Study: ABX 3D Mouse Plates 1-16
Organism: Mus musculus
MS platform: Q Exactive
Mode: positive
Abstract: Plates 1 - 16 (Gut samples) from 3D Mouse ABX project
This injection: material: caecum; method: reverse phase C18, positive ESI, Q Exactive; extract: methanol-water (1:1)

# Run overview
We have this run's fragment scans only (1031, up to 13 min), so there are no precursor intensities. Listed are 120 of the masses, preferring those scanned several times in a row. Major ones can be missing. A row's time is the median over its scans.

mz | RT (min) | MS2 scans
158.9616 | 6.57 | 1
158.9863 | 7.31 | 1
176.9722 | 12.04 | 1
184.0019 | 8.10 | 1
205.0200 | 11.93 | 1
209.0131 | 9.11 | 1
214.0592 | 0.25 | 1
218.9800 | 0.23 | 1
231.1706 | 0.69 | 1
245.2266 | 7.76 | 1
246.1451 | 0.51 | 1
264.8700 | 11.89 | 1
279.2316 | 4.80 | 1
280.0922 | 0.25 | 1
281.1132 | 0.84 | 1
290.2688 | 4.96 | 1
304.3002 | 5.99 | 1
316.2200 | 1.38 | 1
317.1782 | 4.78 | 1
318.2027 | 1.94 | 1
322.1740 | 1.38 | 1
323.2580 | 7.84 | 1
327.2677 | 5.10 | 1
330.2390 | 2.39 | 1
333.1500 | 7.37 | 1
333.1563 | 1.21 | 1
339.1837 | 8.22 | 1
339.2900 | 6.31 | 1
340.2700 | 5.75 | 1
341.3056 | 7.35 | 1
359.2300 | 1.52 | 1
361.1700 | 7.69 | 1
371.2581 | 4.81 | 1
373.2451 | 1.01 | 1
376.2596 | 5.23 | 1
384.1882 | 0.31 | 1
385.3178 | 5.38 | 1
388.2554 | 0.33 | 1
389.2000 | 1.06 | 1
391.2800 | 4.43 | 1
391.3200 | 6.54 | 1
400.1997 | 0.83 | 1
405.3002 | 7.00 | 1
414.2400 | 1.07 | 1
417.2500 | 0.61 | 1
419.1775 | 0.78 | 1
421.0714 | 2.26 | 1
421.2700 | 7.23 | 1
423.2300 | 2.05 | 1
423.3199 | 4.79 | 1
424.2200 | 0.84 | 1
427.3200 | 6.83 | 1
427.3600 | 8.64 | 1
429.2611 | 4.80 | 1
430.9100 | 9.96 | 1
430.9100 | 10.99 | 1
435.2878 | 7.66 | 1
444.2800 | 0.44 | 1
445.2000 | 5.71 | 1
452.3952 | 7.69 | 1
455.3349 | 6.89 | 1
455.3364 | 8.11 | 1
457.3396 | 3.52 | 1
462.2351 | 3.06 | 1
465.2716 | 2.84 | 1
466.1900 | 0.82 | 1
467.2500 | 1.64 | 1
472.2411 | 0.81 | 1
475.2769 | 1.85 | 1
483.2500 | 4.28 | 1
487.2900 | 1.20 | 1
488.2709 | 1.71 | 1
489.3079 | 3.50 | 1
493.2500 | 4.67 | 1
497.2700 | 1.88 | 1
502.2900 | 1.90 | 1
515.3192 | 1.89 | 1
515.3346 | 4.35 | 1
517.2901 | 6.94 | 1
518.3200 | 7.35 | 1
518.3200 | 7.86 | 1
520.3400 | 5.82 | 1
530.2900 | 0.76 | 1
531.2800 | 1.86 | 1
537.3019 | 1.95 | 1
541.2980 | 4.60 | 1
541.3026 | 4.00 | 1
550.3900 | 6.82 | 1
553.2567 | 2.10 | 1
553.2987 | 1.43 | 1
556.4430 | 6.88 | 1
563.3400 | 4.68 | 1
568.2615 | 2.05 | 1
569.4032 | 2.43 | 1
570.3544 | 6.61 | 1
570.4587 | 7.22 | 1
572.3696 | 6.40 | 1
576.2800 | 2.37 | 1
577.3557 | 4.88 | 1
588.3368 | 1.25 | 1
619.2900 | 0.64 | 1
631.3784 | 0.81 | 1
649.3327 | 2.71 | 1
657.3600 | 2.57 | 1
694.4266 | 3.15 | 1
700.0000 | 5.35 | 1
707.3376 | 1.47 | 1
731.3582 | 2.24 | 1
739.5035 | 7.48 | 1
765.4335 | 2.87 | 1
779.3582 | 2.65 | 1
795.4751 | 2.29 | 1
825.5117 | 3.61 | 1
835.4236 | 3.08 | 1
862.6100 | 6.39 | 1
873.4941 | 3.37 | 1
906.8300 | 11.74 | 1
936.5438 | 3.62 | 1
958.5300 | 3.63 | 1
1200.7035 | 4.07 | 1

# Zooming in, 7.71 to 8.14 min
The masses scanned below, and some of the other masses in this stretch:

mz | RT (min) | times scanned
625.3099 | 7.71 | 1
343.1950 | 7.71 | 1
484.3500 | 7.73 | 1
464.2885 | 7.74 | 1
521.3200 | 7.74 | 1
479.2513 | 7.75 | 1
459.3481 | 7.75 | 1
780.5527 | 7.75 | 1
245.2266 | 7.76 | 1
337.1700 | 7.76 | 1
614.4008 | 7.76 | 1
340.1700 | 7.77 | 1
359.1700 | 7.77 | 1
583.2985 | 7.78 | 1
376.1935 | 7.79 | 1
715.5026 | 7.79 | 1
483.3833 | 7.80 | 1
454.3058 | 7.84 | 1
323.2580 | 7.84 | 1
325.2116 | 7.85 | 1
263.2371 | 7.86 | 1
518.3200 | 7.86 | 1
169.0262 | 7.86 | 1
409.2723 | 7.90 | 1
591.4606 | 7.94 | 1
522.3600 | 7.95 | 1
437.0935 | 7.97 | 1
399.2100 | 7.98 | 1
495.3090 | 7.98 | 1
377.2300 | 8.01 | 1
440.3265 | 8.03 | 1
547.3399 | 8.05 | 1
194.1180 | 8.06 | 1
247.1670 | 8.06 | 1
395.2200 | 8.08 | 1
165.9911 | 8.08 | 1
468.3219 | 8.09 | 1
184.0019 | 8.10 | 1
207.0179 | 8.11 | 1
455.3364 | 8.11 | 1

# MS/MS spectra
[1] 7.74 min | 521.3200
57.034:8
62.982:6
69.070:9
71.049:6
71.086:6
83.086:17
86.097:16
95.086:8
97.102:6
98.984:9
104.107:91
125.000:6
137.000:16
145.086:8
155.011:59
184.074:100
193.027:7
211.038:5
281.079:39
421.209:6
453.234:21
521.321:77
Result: Low-mass fragments fit 145.086 C7H13O3+, 104.107 C5H14NO+, 97.102 C7H13+, 95.086 C7H11+, 86.097 C5H12N+, 83.086 C6H11+, 71.086 C5H11+, 71.049 C4H7O+, 69.070 C5H9+, 57.034 C3H5O+. Possible markers: 104.107 (choline).

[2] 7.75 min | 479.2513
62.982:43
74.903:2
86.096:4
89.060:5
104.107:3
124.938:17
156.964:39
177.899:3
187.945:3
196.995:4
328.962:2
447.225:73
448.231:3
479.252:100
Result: Neutral losses: CH4O to 447.225. Low-mass fragments fit 89.060 C4H9O2+, 86.096 C5H12N+.

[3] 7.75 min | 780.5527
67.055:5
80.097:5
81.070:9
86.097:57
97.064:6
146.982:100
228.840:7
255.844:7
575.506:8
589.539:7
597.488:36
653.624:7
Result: C42H80NNaO8P+; most likely C42H80NO8P as [M+Na]+. No structure assigned. Class: Glycerophospholipids.
Assigned peaks: 67.055 C5H7+ | 81.070 C6H9+ | 86.097 C5H12N+ | 97.064 C6H9O+ | 146.982 C2H5NaO4P+ | 575.506 C37H67O4+

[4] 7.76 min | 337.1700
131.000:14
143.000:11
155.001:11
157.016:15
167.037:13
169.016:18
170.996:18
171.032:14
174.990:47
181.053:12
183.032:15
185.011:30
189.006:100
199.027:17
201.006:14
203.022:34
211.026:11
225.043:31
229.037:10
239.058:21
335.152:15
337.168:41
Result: Likely nickel adduct ion: NiC15H35O2S+.

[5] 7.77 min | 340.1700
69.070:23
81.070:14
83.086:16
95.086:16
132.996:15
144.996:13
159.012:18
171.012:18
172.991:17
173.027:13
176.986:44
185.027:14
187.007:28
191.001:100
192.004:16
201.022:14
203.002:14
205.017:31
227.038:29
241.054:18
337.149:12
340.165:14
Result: Low-mass fragments fit 95.086 C7H11+, 83.086 C6H11+, 81.070 C6H9+, 69.070 C5H9+.

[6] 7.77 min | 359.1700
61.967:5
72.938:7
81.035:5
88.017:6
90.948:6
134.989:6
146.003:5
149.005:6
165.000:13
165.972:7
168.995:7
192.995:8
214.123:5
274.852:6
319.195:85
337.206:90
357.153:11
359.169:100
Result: Likely iron adduct ion: FeC17H35O2S+.

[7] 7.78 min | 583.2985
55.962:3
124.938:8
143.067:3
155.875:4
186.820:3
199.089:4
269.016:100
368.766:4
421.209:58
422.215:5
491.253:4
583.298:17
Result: Ranked ion formulas (unconfirmed): C25H48N2O11P+ 0.15.

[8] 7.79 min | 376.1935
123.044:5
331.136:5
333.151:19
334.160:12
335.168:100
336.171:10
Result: Low-mass fragments fit 123.044 C7H7O2+. Ranked ion formulas (unconfirmed): C21H30NO3S+ 0.16.

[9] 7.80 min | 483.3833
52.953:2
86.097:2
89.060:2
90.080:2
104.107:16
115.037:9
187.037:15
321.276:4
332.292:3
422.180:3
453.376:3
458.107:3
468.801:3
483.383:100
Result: Low-mass fragments fit 104.107 C5H14NO+, 89.060 C4H9O2+, 86.097 C5H12N+. Possible markers: 104.107 (choline).

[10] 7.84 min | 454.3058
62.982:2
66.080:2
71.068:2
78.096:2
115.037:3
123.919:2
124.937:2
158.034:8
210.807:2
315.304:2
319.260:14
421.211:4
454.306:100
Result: Ranked ion formulas (unconfirmed): C23H46NNaO4P+ 0.12.

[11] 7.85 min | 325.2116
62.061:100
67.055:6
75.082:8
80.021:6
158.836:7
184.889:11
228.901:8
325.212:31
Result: Low-mass fragments fit 67.055 C5H7+, 62.061 C2H8NO+. Ranked ion formulas (unconfirmed): C17H29N2O4+ 0.24.

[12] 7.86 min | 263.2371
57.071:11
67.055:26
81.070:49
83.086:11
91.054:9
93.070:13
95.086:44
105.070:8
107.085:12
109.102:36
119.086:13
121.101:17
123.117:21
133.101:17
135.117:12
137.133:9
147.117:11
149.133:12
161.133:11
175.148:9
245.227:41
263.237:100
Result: Composition C18H31O+; not identified further. Class: Fatty Acyls.
Assigned peaks: 57.071 C4H9+ | 67.055 C5H7+ | 81.070 C6H9+ | 83.086 C6H11+ | 91.054 C7H7+ | 93.070 C7H9+ | 95.086 C7H11+ | 105.070 C8H9+ | 107.085 C8H11+ | 109.102 C8H13+ | 119.086 C9H11+ | 121.101 C9H13+ | 123.117 C9H15+ | 133.101 C10H13+ | 135.117 C10H15+ | 137.133 C10H17+ | 147.117 C11H15+ | 149.133 C11H17+ | 161.133 C12H17+ | 175.148 C13H19+ loss of C5H12O | 245.227 C18H29+ loss of H2O | 263.237 C18H31O+ (precursor)

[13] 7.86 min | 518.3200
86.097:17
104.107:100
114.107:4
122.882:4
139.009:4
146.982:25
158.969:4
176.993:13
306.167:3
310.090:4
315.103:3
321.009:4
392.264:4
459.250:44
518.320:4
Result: Likely the lipid LPC 16:0 (C24H50NO7P, [M+Na]+).
Assigned peaks: 86.097 C5H12N+ | 104.107 C5H14NO+ | 146.982 C2H5NaO4P+ | 176.993 C3H7NaO5P+ | 459.250 C21H41NaO7P+ loss of C3H9N | 518.320 C24H50NNaO7P+ (precursor)

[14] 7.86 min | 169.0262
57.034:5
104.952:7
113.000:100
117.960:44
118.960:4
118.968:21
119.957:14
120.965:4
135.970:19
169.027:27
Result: C4H10O5P+; most likely C4H9O5P as [M+H]+. No structure assigned. This scan alone may not settle the call.
Assigned peaks: 57.034 C3H5O+ | 113.000 CH6O4P+ loss of C3H4O | 169.027 C4H10O5P+ (precursor)
Ranked candidates for C4H9O5P [M+H]+: methyl oxiran-2-ylmethyl hydrogen phosphate, COP(=O)(O)OCC1CO1, p=12% | COP1(=O)OCC(O)CO1, p=3% | none of these, p=85%

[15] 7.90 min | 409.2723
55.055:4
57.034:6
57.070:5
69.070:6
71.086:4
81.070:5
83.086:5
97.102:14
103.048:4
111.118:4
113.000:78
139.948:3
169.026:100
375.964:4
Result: C20H42O6P+; most likely C20H41O6P as [M+H]+. No structure assigned.
Assigned peaks: 57.034 C3H5O+ | 57.070 C4H9+ | 69.070 C5H9+ | 81.070 C6H9+ | 83.086 C6H11+ | 97.102 C7H13+ | 113.000 CH6O4P+ | 169.026 C4H10O5P+
Ranked candidates for C20H41O6P [M+H]+: CCCCCCCCCCCCCCCC1OCC(COP(=O)(O)OC)O1 (in silico), p=19% | none of these, p=81%

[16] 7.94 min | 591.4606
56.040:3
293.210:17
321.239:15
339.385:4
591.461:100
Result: Tentative composition C34H64NaO6+.

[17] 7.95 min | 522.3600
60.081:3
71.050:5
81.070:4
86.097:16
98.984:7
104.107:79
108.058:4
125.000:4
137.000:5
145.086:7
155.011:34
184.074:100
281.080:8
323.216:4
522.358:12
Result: Low-mass fragments fit 145.086 C7H13O3+, 104.107 C5H14NO+, 86.097 C5H12N+, 71.050 C4H7O+. Possible markers: 104.107 (choline).

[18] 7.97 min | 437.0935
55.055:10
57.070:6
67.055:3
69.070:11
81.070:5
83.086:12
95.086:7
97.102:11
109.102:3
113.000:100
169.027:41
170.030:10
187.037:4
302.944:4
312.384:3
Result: Low-mass fragments fit 97.102 C7H13+, 95.086 C7H11+, 83.086 C6H11+, 69.070 C5H9+, 57.070 C4H9+, 55.055 C4H7+.

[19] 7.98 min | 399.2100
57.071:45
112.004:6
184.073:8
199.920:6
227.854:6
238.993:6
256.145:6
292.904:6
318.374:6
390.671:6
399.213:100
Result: Low-mass fragments fit 112.004 C4H2NO3+, 57.071 C4H9+.

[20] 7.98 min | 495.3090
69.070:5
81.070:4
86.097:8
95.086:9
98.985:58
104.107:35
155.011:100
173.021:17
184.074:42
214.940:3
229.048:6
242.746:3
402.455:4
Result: Low-mass fragments fit 104.107 C5H14NO+, 95.086 C7H11+, 86.097 C5H12N+, 69.070 C5H9+. Possible markers: 104.107 (choline).

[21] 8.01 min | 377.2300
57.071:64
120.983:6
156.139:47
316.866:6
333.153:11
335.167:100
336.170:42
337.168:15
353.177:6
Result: Tentative composition C20H34NaO5+. Another ion of the same compound would help confirm this. Some main peaks are unassigned, so the spectrum may be mixed.

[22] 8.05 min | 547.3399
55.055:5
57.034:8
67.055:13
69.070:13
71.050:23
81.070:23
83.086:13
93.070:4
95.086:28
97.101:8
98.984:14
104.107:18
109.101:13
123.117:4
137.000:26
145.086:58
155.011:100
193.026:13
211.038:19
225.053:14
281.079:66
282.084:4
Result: C28H52O8P+; most likely C28H51O8P as [M+H]+. No structure assigned.
Assigned peaks: 55.055 C4H7+ | 57.034 C3H5O+ | 67.055 C5H7+ | 69.070 C5H9+ | 71.050 C4H7O+ | 81.070 C6H9+ | 83.086 C6H11+ | 95.086 C7H11+ | 97.101 C7H13+ | 98.984 H4O4P+ | 109.101 C8H13+ | 137.000 C3H6O4P+ | 145.086 C7H13O3+ | 155.011 C3H8O5P+ | 193.026 C6H10O5P+ | 211.038 C6H12O6P+ | 225.053 C7H14O6P+ | 281.079 C10H18O7P+

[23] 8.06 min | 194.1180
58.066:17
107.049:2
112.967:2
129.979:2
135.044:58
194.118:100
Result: Tentatively (4-carboxyphenyl)methyl-trimethylazanium, C[N+](C)(C)Cc1ccc(C(=O)O)cc1 (C11H16NO2, [M]+).
Assigned peaks: 58.066 C3H8N+ | 135.044 C8H7O2+ loss of C3H9N | 194.118 C11H16NO2+ (precursor)
Ranked candidates for C11H16NO2 [M]+: (4-carboxyphenyl)methyl-trimethylazanium, C[N+](C)(C)Cc1ccc(C(=O)O)cc1, p=58% | (3-carboxyphenyl)methyl-trimethylazanium, C[N+](C)(C)Cc1cccc(C(=O)O)c1, p=6% | none of these, p=36%

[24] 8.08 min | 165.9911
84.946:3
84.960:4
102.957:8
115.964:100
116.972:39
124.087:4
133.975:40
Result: Reads as inorganic or metal-containing ion.

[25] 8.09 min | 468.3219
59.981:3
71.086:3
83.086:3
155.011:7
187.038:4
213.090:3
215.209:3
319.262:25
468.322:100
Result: Low-mass fragments fit 83.086 C6H11+, 71.086 C5H11+.

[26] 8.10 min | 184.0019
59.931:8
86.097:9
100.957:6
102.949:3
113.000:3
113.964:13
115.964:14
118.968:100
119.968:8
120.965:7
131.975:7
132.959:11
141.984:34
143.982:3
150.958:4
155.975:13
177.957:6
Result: Reads as inorganic or metal-containing ion.

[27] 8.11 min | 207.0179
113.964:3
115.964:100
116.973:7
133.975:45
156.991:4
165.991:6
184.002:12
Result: Reads as inorganic or metal-containing ion. This scan alone may not settle the call.

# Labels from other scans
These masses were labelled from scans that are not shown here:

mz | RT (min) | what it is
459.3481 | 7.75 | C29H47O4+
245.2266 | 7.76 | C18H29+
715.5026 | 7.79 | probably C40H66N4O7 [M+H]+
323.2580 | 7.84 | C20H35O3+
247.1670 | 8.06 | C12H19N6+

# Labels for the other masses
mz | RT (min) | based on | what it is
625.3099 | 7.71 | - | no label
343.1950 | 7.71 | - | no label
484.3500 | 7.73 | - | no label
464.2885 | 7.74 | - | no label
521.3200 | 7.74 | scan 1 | no label
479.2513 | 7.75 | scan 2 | no label
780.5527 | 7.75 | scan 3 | probably C42H80NO8P [M+Na]+
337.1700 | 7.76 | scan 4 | probably a nickel adduct ion
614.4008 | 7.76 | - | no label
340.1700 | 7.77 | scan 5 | no label
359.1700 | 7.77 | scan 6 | probably an iron adduct ion
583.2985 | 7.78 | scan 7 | no label
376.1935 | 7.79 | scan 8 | no label
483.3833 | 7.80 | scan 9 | no label
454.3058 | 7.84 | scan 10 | no label
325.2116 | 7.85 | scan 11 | no label
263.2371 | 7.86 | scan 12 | C18H31O+
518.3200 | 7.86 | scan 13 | likely LPC 16:0, C24H50NO7P [M+Na]+
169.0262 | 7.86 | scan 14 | probably C4H9O5P [M+H]+
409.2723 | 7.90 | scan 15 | probably C20H41O6P [M+H]+
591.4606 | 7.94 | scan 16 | tentatively C34H64NaO6+
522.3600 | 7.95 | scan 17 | no label
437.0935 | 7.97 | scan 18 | no label
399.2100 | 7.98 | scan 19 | no label
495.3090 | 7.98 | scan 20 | no label
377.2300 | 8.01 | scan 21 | tentatively C20H34NaO5+ (the spectrum may be mixed)
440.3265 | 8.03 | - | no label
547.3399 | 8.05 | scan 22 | probably C28H51O8P [M+H]+
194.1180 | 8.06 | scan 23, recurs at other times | tentatively (4-carboxyphenyl)methyl-trimethylazanium, C11H16NO2 [M]+, usually a lab contaminant (perhaps background, or a peak's tail)
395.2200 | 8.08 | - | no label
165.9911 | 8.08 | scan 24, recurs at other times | probably an inorganic or metal-containing ion (perhaps background, or a peak's tail)
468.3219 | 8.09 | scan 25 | no label
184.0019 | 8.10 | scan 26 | probably an inorganic or metal-containing ion
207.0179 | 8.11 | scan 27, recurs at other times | probably an inorganic or metal-containing ion (perhaps background, or a peak's tail)
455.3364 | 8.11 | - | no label